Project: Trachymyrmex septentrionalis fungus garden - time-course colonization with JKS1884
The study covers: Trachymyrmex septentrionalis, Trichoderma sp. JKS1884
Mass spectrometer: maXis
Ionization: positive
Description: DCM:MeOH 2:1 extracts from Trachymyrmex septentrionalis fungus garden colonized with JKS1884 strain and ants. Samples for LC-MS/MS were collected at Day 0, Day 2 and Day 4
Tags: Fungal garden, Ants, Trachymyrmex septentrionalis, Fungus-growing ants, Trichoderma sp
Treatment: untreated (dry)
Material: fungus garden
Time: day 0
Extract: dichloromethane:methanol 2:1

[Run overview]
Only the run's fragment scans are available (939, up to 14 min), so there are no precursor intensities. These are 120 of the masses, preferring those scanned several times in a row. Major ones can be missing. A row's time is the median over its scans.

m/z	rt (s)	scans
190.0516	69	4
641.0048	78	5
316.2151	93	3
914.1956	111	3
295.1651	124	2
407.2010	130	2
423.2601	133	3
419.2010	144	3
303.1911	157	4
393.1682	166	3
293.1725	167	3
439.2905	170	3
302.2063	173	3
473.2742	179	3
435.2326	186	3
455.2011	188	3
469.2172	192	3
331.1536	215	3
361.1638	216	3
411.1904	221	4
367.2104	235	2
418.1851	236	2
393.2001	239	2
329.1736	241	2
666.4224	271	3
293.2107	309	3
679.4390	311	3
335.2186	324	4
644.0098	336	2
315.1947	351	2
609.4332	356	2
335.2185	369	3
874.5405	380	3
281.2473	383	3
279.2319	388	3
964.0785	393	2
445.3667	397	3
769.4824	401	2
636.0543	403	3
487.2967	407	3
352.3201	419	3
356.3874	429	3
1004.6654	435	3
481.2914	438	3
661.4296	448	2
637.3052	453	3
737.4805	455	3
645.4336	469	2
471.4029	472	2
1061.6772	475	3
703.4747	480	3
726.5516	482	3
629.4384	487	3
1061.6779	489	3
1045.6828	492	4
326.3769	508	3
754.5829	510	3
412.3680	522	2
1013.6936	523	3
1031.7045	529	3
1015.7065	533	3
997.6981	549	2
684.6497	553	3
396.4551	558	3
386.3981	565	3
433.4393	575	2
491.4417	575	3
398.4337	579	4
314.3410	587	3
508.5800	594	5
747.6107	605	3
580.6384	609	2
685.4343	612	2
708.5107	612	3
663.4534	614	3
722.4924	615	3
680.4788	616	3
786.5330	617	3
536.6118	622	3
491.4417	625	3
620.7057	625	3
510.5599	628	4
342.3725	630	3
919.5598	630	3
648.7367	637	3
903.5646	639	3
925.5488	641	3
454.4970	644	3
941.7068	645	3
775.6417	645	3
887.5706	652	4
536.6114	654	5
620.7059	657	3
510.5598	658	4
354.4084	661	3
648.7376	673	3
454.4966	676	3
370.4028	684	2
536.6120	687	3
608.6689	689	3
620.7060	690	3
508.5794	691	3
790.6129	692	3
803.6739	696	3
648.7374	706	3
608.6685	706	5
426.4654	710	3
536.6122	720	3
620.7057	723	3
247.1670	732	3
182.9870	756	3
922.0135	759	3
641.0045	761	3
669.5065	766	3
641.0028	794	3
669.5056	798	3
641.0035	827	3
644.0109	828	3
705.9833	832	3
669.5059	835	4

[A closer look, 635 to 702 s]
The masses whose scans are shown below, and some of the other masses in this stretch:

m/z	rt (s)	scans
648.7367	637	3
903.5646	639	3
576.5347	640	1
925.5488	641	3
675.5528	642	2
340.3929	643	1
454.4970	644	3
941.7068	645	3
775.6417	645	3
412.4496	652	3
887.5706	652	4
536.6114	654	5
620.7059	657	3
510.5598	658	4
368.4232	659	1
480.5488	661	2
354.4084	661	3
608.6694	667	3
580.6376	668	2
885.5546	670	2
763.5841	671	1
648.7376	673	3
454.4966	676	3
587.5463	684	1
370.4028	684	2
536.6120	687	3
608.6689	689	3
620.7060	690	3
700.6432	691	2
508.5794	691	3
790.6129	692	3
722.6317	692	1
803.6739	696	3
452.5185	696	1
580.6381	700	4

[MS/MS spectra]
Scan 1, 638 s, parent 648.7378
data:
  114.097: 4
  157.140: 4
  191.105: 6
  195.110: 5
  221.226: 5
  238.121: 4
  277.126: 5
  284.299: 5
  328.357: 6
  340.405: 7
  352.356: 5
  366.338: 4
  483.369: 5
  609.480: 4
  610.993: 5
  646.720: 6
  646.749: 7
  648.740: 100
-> Best ion formula, uncertain: C45H94N+. This scan alone may not settle the call.

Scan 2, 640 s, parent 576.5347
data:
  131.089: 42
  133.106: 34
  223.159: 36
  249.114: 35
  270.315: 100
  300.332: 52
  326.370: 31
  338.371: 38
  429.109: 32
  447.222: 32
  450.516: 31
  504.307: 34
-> A weak lead: Cer 37:2;O3, C37H71NO4, [M+H-H2O]+.

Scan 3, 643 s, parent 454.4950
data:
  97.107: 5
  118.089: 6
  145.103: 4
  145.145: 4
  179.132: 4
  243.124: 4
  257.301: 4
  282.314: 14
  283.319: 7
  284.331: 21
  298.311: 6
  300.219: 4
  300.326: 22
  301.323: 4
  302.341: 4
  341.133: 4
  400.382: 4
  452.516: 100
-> Best ion formula, uncertain: C30H64NO+. This scan alone may not settle the call.

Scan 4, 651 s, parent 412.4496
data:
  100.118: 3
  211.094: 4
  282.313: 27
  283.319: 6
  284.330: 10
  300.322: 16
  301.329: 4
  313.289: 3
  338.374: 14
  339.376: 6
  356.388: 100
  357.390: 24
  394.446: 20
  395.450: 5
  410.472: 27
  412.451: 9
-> Best ion formula, uncertain: C27H58NO+.

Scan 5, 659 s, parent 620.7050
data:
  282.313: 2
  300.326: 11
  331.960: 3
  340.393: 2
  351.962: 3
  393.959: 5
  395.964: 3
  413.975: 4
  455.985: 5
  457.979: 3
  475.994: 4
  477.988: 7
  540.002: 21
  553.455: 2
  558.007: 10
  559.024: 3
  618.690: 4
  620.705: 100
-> Reads as inorganic or metal-containing ion. This scan alone may not settle the call. Confidence 0.78.

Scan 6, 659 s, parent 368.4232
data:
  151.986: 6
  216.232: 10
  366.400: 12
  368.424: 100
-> Best ion formula, uncertain: C25H54N+.

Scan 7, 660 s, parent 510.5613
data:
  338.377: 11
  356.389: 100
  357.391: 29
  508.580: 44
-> Best ion formula, uncertain: C34H72NO+. This scan alone may not settle the call. Confidence 0.70.
Peak formulas, by exact mass: 356.389: C23H50NO+

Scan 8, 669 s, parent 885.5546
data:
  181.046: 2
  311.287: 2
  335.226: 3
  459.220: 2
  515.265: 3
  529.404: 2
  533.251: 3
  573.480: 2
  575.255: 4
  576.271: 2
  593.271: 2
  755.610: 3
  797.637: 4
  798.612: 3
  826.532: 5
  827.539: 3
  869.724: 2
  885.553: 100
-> Best ion formula, uncertain: C55H73N4O6+. Another ion of the same compound would help confirm this. Confidence 0.57.
Peak formulas, by exact mass: 181.046: C4H9N2O6+; 515.265: C30H35N4O4+; 575.255: C36H35N2O5+; 593.271: C36H37N2O6+; 826.532: C54H70N2O5+•; 827.539: C54H71N2O5+ loss of CH2N2O; 885.553: precursor

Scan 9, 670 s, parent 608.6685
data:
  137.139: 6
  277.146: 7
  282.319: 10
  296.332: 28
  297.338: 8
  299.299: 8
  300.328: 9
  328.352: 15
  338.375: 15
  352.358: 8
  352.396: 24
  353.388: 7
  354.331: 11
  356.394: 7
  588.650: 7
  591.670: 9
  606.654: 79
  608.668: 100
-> Candidate ion formulas, none certain: C41H86NO+ 0.56. Assuming C41H86NO+: fragments: 352.396 C24H50N+, 300.328 C19H42NO+, 296.332 C20H42N+. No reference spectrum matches.

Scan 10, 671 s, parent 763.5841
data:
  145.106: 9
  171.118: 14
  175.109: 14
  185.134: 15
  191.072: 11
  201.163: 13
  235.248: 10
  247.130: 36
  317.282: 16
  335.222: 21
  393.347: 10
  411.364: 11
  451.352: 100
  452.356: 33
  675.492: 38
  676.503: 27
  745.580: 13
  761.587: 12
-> Neutral losses: H2O to 745.580. By mass alone: 171.118 C13H15+. Formula: undetermined. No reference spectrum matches.

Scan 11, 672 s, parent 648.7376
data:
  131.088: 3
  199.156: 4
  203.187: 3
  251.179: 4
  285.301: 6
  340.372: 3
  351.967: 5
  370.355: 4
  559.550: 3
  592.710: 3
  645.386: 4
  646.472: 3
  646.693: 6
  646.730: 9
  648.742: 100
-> Best ion formula, uncertain: C45H94N+.

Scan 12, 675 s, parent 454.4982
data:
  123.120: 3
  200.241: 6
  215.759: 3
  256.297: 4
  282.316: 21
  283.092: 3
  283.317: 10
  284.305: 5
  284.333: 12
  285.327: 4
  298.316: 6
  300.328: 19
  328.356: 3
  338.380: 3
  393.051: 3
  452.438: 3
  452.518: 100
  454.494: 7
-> Best ion formula, uncertain: C30H64NO+. This scan alone may not settle the call. Some main peaks are unassigned, so the spectrum may be mixed.

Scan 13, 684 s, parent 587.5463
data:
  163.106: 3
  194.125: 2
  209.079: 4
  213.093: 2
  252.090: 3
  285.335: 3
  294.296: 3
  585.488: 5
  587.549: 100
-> Ion formula C36H72N2NaO2+; adduct and structure open. Another ion of the same compound would help confirm this.

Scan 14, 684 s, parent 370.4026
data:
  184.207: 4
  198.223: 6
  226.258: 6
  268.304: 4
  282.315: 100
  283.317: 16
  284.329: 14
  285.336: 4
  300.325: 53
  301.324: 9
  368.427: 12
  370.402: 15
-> Best ion formula, uncertain: C24H52NO+. This scan alone may not settle the call.

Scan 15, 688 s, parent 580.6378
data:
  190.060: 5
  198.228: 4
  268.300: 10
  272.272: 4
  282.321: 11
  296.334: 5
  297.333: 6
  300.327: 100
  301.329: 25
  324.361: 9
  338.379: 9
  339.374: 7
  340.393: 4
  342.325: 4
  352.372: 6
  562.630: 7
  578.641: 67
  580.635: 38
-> Best ion formula, uncertain: C39H82NO+. Confidence 0.73.
Peak formulas, by exact mass: 268.300: C18H38N+; 296.334: C20H42N+; 300.327: C19H42NO+; 338.379: C23H48N+; 340.393: C23H50N+; 562.630: C39H80N+ loss of H2O

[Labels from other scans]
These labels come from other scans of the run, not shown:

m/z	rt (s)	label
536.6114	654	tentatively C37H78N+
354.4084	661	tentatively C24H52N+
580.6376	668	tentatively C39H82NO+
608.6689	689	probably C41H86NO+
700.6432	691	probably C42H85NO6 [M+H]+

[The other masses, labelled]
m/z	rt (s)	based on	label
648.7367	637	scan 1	tentatively C45H94N+
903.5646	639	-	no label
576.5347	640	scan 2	tentatively Cer 37:2;O3, C37H71NO4 [M+H-H2O]+
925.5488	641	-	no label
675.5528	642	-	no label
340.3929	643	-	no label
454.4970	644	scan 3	tentatively C30H64NO+
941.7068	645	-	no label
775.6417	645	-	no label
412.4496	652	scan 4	tentatively C27H58NO+
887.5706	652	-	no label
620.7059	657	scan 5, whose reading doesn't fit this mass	no label
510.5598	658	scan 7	tentatively C34H72NO+
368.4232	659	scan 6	tentatively C25H54N+
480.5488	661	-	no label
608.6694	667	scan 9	no label
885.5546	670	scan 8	tentatively C55H73N4O6+
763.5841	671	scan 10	no label
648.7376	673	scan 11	tentatively C45H94N+
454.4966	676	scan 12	tentatively C30H64NO+ (the spectrum may be mixed)
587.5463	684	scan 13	probably C36H72N2NaO2+
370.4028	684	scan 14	tentatively C24H52NO+
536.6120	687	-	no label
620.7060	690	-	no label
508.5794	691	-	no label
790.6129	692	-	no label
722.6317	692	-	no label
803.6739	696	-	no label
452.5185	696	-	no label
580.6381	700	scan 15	tentatively C39H82NO+